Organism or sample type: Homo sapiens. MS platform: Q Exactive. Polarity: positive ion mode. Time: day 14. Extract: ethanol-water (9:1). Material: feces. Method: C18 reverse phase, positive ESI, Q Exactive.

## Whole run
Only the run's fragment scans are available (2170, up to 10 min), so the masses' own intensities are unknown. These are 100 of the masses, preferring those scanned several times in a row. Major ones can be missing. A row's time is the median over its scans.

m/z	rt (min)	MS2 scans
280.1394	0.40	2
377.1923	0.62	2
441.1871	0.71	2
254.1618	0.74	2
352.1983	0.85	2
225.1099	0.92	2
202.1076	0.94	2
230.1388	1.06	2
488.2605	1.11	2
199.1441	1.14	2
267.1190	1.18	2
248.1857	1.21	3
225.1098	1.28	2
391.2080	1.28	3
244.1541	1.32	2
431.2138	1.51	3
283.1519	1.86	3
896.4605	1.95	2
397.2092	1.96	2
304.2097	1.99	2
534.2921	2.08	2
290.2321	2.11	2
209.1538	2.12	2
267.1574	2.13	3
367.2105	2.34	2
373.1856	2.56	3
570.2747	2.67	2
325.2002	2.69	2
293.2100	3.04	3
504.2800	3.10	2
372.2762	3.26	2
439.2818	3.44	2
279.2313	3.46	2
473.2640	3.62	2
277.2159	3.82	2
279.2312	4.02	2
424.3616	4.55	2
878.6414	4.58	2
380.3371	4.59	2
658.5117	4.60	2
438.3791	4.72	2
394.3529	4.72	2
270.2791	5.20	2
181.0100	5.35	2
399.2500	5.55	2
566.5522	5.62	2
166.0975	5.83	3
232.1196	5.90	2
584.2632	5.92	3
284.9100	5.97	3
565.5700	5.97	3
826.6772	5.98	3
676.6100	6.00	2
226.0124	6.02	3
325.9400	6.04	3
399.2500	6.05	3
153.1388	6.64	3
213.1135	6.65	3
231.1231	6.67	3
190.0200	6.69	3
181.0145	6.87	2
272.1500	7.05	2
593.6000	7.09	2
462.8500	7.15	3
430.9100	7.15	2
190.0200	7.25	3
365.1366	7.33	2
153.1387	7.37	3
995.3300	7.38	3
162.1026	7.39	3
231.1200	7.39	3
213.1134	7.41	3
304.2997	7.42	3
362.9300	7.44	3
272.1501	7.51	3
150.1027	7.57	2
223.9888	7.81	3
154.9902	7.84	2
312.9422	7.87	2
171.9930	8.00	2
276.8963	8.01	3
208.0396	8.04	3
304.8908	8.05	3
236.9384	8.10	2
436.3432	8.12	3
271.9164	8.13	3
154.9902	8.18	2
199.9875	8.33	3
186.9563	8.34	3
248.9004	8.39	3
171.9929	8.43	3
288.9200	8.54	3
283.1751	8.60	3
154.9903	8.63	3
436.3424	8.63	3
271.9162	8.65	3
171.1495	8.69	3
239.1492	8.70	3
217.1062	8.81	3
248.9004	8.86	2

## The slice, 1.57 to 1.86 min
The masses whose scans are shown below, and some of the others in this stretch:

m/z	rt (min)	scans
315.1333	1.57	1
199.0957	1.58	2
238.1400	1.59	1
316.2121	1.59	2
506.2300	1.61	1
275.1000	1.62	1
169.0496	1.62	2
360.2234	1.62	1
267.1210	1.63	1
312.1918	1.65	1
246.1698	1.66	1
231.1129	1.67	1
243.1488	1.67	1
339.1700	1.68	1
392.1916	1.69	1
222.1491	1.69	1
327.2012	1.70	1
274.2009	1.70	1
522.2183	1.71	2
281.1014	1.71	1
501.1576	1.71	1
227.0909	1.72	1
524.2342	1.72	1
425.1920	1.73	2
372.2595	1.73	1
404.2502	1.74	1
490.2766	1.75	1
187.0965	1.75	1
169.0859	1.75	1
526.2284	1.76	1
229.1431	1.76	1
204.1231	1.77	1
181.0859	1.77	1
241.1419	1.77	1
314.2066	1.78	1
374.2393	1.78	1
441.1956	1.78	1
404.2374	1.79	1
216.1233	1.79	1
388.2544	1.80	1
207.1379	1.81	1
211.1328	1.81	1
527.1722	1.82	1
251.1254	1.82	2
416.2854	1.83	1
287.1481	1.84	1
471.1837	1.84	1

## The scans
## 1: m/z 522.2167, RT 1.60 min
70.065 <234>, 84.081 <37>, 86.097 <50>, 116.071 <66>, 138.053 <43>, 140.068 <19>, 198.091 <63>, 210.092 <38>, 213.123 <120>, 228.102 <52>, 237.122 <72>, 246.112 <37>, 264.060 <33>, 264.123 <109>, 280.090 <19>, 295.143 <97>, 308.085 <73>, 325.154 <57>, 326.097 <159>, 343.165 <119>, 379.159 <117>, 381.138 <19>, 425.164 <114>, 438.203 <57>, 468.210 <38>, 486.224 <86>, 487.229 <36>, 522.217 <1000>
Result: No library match. Formula: undetermined. Low-mass fragments fit 116.071 C5H10NO2+, 86.097 C5H12N+, 84.081 C5H10N+, 70.065 C4H8N+.

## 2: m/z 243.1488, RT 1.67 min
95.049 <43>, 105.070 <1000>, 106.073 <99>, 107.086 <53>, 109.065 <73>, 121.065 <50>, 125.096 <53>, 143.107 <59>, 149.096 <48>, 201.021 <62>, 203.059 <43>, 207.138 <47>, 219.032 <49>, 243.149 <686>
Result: Tentative composition C15H19N2O+.
Assigned peaks: m/z 243.149 C15H19N2O+ precursor | m/z 149.096 C10H13O+ | m/z 125.096 C8H13O+ | m/z 121.065 C8H9O+ | m/z 109.065 C7H9O+ | m/z 107.086 C8H11+ | m/z 105.070 C8H9+ | m/z 95.049 C6H7O+

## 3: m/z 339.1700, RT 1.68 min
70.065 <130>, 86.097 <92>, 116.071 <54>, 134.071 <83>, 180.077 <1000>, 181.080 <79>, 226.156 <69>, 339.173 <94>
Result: Tentative composition C20H23N2O3+. This scan alone may not settle the call.

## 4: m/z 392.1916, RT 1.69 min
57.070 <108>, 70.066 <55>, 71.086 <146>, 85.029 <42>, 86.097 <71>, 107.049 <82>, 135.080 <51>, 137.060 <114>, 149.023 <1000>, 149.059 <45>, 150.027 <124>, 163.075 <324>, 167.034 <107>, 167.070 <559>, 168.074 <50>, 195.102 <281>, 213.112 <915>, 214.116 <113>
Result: [M+NH4]+ of C17H26O9; a weak lead is Dihydrosyringin, COc1cc(CCCO)cc(OC)c1OC1OC(CO)C(O)C(O)C1O or something close to it.
Ranked candidates for C17H26O9 [M+NH4]+: Dihydrosyringin, COc1cc(CCCO)cc(OC)c1OC1OC(CO)C(O)C(O)C1O, p=34% | none of these, p=66%
Assigned peaks: m/z 213.112 C11H17O4+ | m/z 195.102 C11H15O3+ | m/z 167.070 C9H11O3+ | m/z 167.034 C8H7O4+ | m/z 163.075 C10H11O2+ | m/z 149.059 C9H9O2+ | m/z 149.023 C8H5O3+ | m/z 137.060 C8H9O2+ | m/z 135.080 C9H11O+ | m/z 107.049 C7H7O+ | m/z 85.029 C4H5O2+ | m/z 71.086 C5H11+ | m/z 57.070 C4H9+

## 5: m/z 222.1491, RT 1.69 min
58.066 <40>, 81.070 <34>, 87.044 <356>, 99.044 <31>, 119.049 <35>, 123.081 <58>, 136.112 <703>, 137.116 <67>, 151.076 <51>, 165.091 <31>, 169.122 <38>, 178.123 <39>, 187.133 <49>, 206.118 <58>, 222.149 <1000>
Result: Ion formula C13H20NO2+; adduct and structure open.
Assigned peaks: m/z 222.149 C13H20NO2+ precursor | m/z 206.118 C12H16NO2+ | m/z 178.123 C11H16NO+ | m/z 169.122 C10H17O2+ | m/z 165.091 C10H13O2+ | m/z 151.076 C9H11O2+ | m/z 136.112 C9H14N+ | m/z 123.081 C8H11O+ | m/z 119.049 C8H7O+ | m/z 99.044 C5H7O2+ | m/z 87.044 C4H7O2+ | m/z 81.070 C6H9+ | m/z 58.066 C3H8N+

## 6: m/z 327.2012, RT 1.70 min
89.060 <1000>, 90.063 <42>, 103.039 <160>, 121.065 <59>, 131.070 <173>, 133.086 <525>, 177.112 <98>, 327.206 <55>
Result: [M+H]+ of C14H30O8; best candidate, uncertain: heptaethylene glycol, OCCOCCOCCOCCOCCOCCOCCO. Likely class: Organooxygen compounds.
Ranked candidates for C14H30O8 [M+H]+: heptaethylene glycol, OCCOCCOCCOCCOCCOCCOCCO, p=56% | none of these, p=44%
Assigned peaks: m/z 177.112 C8H17O4+ | m/z 133.086 C6H13O3+ | m/z 131.070 C6H11O3+ | m/z 121.065 C8H9O+ | m/z 103.039 C4H7O3+ | m/z 89.060 C4H9O2+

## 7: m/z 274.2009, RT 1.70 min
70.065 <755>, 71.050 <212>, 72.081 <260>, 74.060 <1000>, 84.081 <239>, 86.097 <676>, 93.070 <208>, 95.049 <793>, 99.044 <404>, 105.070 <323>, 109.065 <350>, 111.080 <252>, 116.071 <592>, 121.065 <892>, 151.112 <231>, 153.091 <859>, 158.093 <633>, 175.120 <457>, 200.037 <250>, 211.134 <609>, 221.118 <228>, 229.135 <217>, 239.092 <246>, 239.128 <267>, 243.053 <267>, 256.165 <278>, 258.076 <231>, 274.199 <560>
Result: Ion formula C14H28NO4+; adduct and structure open. This scan alone may not settle the call.
Assigned peaks: m/z 274.199 C14H28NO4+ precursor | m/z 211.134 C12H19O3+ | m/z 121.065 C8H9O+ | m/z 111.080 C7H11O+ | m/z 109.065 C7H9O+ | m/z 105.070 C8H9+ | m/z 99.044 C5H7O2+ | m/z 95.049 C6H7O+ | m/z 93.070 C7H9+ | m/z 71.050 C4H7O+

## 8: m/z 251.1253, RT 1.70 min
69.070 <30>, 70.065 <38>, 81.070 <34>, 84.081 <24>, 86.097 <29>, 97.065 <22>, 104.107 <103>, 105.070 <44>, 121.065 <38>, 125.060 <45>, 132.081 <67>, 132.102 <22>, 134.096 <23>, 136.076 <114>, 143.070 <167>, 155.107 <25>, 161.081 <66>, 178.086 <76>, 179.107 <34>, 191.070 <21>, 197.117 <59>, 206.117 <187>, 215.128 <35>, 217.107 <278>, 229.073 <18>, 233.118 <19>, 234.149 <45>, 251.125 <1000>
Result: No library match. Formula: undetermined. Low-mass fragments fit 134.096 C9H12N+, 132.081 C9H10N+, 125.060 C7H9O2+, 104.107 C5H14NO+, 86.097 C5H12N+, 84.081 C5H10N+, 81.070 C6H9+, 70.065 C4H8N+, 69.070 C5H9+.

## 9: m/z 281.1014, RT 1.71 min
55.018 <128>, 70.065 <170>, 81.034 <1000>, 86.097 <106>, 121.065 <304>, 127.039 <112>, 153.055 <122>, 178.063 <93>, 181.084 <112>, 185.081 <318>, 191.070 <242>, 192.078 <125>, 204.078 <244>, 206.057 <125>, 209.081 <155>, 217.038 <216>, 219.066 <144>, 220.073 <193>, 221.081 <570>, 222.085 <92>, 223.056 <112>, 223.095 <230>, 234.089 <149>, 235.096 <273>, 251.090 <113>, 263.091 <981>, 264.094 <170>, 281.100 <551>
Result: Precursor ion composition C14H17O6+; no structure assigned.
Assigned peaks: m/z 281.100 C14H17O6+ precursor | m/z 263.091 C14H15O5+ | m/z 251.090 C13H15O5+ | m/z 235.096 C13H15O4+ | m/z 234.089 C13H14O4+• | m/z 221.081 C12H13O4+ | m/z 220.073 C12H12O4+• | m/z 219.066 C12H11O4+ | m/z 209.081 C11H13O4+ | m/z 206.057 C11H10O4+• | m/z 204.078 C12H12O3+• | m/z 192.078 C11H12O3+• | m/z 191.070 C11H11O3+ | m/z 185.081 C9H13O4+ | m/z 153.055 C8H9O3+ | m/z 127.039 C6H7O3+ | m/z 121.065 C8H9O+ | m/z 81.034 C5H5O+ | m/z 55.018 C3H3O+

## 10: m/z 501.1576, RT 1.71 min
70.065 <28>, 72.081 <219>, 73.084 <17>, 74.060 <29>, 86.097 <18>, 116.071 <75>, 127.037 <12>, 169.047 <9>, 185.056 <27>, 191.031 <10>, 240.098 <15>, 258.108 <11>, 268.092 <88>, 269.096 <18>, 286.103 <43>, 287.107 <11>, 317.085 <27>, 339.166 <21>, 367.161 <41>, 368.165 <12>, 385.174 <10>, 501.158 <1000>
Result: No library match. Formula: undetermined. Low-mass fragments fit 116.071 C5H10NO2+, 86.097 C5H12N+, 74.060 C3H8NO+, 72.081 C4H10N+, 70.065 C4H8N+.

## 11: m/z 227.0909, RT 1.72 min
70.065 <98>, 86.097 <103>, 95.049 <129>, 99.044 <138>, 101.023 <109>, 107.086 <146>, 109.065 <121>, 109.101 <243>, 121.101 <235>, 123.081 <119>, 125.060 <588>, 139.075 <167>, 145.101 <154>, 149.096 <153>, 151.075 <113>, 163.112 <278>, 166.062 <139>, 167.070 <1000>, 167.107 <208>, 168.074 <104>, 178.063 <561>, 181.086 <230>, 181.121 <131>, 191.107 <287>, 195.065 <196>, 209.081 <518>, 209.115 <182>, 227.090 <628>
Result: Level 4: C11H15O5+.
Assigned peaks: m/z 227.090 C11H15O5+ precursor | m/z 209.081 C11H13O4+ | m/z 195.065 C10H11O4+ | m/z 181.086 C10H13O3+ | m/z 178.063 C10H10O3+• | m/z 167.070 C9H11O3+ | m/z 166.062 C9H10O3+• | m/z 151.075 C9H11O2+ | m/z 149.096 C10H13O+ | m/z 139.075 C8H11O2+ | m/z 125.060 C7H9O2+ | m/z 123.081 C8H11O+ | m/z 121.101 C9H13+ | m/z 109.101 C8H13+ | m/z 109.065 C7H9O+ | m/z 107.086 C8H11+ | m/z 101.023 C4H5O3+ | m/z 99.044 C5H7O2+ | m/z 95.049 C6H7O+

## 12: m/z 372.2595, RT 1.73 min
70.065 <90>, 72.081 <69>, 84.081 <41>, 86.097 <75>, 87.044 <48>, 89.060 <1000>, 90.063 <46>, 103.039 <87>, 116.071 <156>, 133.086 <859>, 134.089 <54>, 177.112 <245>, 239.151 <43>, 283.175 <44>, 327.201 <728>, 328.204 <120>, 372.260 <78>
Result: Likely formula C16H34O8 ([M+NH4]+, ion C16H38NO8+). Likely class: Organooxygen compounds.
Assigned peaks: m/z 372.260 C16H38NO8+ precursor | m/z 327.201 C14H31O8+ | m/z 283.175 C12H27O7+ | m/z 177.112 C8H17O4+ | m/z 133.086 C6H13O3+ | m/z 103.039 C4H7O3+ | m/z 89.060 C4H9O2+ | m/z 87.044 C4H7O2+

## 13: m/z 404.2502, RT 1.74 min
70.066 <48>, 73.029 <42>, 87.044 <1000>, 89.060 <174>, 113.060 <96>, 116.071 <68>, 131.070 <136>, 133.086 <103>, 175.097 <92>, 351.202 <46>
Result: Tentative composition C16H38NO10+. Another ion of the same compound would help confirm this.
Assigned peaks: m/z 351.202 C16H31O8+ | m/z 175.097 C8H15O4+ | m/z 133.086 C6H13O3+ | m/z 131.070 C6H11O3+ | m/z 116.071 C5H10NO2+ | m/z 113.060 C6H9O2+ | m/z 89.060 C4H9O2+ | m/z 87.044 C4H7O2+ | m/z 73.029 C3H5O2+ | m/z 70.066 C4H8N+

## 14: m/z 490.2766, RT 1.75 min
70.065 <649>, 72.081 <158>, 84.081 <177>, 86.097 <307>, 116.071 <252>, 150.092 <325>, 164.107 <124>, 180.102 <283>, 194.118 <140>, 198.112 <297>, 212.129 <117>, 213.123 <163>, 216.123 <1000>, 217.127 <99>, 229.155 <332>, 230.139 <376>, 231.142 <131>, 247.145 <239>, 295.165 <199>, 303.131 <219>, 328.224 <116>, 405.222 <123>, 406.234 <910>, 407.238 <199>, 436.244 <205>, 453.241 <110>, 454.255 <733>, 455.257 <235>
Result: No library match. Candidate ion formulas, none certain: C22H40N3O9+, score 0.46. Neutral losses: 2 H2O to 454.255, 3 H2O to 436.244, C6H10O5 to 328.224. Low-mass fragments fit 150.092 C9H12NO+, 116.071 C5H10NO2+, 86.097 C5H12N+, 84.081 C5H10N+, 72.081 C4H10N+, 70.065 C4H8N+.

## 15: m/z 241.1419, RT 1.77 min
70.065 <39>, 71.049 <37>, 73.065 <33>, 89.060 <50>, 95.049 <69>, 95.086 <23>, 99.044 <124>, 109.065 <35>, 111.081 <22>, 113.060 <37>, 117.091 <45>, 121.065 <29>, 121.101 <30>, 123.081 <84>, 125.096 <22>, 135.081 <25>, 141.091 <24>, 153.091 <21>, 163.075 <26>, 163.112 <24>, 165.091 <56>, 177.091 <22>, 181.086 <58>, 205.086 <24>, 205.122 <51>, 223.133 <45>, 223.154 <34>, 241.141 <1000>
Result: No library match. Formula: undetermined. Neutral losses: 2 H2O to 205.122. Low-mass fragments fit 121.101 C9H13+, 95.086 C7H11+, 89.060 C4H9O2+, 73.065 C4H9O+, 71.049 C4H7O+, 70.065 C4H8N+.

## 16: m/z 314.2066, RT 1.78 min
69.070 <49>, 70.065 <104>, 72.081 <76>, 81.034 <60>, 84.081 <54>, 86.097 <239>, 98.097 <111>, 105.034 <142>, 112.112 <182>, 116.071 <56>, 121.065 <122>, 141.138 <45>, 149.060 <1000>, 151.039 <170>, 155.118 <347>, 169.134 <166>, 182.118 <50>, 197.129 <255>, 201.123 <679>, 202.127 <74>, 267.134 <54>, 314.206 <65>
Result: Tentative composition C15H28N3O4+. This spectrum alone may not be enough to confirm it.
Assigned peaks: m/z 314.206 C15H28N3O4+ precursor | m/z 201.123 C9H17N2O3+ | m/z 197.129 C10H17N2O2+ | m/z 182.118 C10H16NO2+ | m/z 169.134 C9H17N2O+ | m/z 155.118 C8H15N2O+ | m/z 151.039 C8H7O3+ | m/z 149.060 C9H9O2+ | m/z 141.138 C8H17N2+ | m/z 121.065 C8H9O+ | m/z 116.071 C5H10NO2+ | m/z 112.112 C7H14N+ | m/z 105.034 C7H5O+ | m/z 98.097 C6H12N+ | m/z 86.097 C5H12N+ | m/z 84.081 C5H10N+ | m/z 81.034 C5H5O+ | m/z 72.081 C4H10N+ | m/z 70.065 C4H8N+ | m/z 69.070 C5H9+

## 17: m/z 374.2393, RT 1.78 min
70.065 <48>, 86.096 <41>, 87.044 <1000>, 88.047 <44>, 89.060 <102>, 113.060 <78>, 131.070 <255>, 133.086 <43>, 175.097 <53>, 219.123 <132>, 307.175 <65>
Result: Tentative composition C15H36NO9+.
Ranked candidates for C15H32O9 [M+NH4]+: COC(O)COCCOCCOCCOCCOCCOCCO, p=41% | none of these, p=59%
Assigned peaks: m/z 307.175 C14H27O7+ | m/z 175.097 C8H15O4+ | m/z 133.086 C6H13O3+ | m/z 131.070 C6H11O3+ | m/z 113.060 C6H9O2+ | m/z 89.060 C4H9O2+ | m/z 87.044 C4H7O2+

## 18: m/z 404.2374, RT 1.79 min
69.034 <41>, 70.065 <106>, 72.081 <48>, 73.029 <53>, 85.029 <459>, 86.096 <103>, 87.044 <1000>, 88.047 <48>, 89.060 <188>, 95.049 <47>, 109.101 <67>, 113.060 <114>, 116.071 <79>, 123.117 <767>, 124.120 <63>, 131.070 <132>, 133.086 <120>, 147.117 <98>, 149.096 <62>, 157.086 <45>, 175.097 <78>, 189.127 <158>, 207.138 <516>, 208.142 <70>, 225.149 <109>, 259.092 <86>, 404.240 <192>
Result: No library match. Formula: undetermined. Low-mass fragments fit 147.117 C11H15+, 123.117 C9H15+, 116.071 C5H10NO2+, 109.101 C8H13+, 89.060 C4H9O2+, 87.044 C4H7O2+, 86.096 C5H12N+, 85.029 C4H5O2+, 73.029 C3H5O2+, 70.065 C4H8N+.

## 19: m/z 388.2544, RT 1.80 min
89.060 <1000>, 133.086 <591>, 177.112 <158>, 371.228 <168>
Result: [M+NH4]+ of C16H34O9, probably Octaethylene glycol, OCCOCCOCCOCCOCCOCCOCCOCCO.
Ranked candidates for C16H34O9 [M+NH4]+: Octaethylene glycol, OCCOCCOCCOCCOCCOCCOCCOCCO, p=90% | none of these, p=10%
Assigned peaks: m/z 371.228 C16H35O9+ | m/z 177.112 C8H17O4+ (piece *CCOCCOCCOCCO) | m/z 133.086 C6H13O3+ (piece *CCOCCOCCO) | m/z 89.060 C4H9O2+ (piece *CCOCCO)

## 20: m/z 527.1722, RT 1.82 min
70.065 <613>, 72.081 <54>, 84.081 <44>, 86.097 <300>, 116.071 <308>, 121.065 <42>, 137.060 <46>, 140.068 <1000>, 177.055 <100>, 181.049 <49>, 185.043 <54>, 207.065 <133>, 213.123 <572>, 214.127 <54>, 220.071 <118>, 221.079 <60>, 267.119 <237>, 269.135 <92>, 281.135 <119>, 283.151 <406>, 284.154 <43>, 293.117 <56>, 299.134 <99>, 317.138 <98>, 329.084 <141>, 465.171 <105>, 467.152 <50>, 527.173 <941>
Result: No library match. Formula: undetermined. Low-mass fragments fit 116.071 C5H10NO2+, 86.097 C5H12N+, 72.081 C4H10N+, 70.065 C4H8N+.

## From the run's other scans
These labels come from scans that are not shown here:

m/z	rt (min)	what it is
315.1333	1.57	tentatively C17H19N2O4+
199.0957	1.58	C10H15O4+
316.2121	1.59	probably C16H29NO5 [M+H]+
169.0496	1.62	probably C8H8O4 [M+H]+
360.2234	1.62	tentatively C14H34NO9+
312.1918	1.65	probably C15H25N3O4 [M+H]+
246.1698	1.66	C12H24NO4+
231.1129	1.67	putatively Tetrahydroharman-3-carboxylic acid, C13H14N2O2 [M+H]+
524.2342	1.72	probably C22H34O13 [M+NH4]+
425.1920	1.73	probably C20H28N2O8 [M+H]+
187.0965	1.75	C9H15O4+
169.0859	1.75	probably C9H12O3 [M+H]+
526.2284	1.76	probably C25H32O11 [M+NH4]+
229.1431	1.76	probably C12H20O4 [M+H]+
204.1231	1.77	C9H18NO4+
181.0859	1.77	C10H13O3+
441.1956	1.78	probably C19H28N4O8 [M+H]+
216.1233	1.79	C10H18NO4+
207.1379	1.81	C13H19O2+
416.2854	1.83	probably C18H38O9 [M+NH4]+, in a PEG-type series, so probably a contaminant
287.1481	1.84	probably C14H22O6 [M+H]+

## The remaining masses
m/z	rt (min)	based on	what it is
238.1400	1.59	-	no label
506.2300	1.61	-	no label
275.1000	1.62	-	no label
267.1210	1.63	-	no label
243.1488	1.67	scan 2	tentatively C15H19N2O+
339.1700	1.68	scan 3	tentatively C20H23N2O3+
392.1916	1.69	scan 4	tentatively Dihydrosyringin or an isomer, C17H26O9 [M+NH4]+
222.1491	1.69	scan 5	C13H20NO2+
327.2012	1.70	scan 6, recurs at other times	tentatively heptaethylene glycol, C14H30O8 [M+H]+, usually a lab contaminant (perhaps background, or a peak's tail)
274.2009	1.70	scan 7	probably C14H28NO4+
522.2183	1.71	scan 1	no label
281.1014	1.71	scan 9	C14H17O6+
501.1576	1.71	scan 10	no label
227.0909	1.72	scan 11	C11H15O5+
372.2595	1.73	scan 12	probably C16H34O8 [M+NH4]+, in a PEG-type series, so probably a contaminant
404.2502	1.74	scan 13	tentatively C16H38NO10+
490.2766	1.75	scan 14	no label
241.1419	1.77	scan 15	no label
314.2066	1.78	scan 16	tentatively C15H28N3O4+
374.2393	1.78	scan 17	tentatively C15H36NO9+
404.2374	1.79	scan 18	no label
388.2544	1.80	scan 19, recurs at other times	likely Octaethylene glycol, C16H34O9 [M+NH4]+, usually a lab contaminant (perhaps background, or a peak's tail)
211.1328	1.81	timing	probably [M+H-H2O]+ of the molecule that gives 229.1431 (C12H20O4)
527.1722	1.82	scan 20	no label
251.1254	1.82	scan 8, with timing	probably [M+Na]+ of the molecule that gives 229.1431 (C12H20O4)
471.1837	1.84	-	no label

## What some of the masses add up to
- At 1.76 min, 3 masses probably come from one molecule, C12H20O4: 229.1431 [M+H]+, 251.1254 [M+Na]+ and 211.1328 [M+H-H2O]+.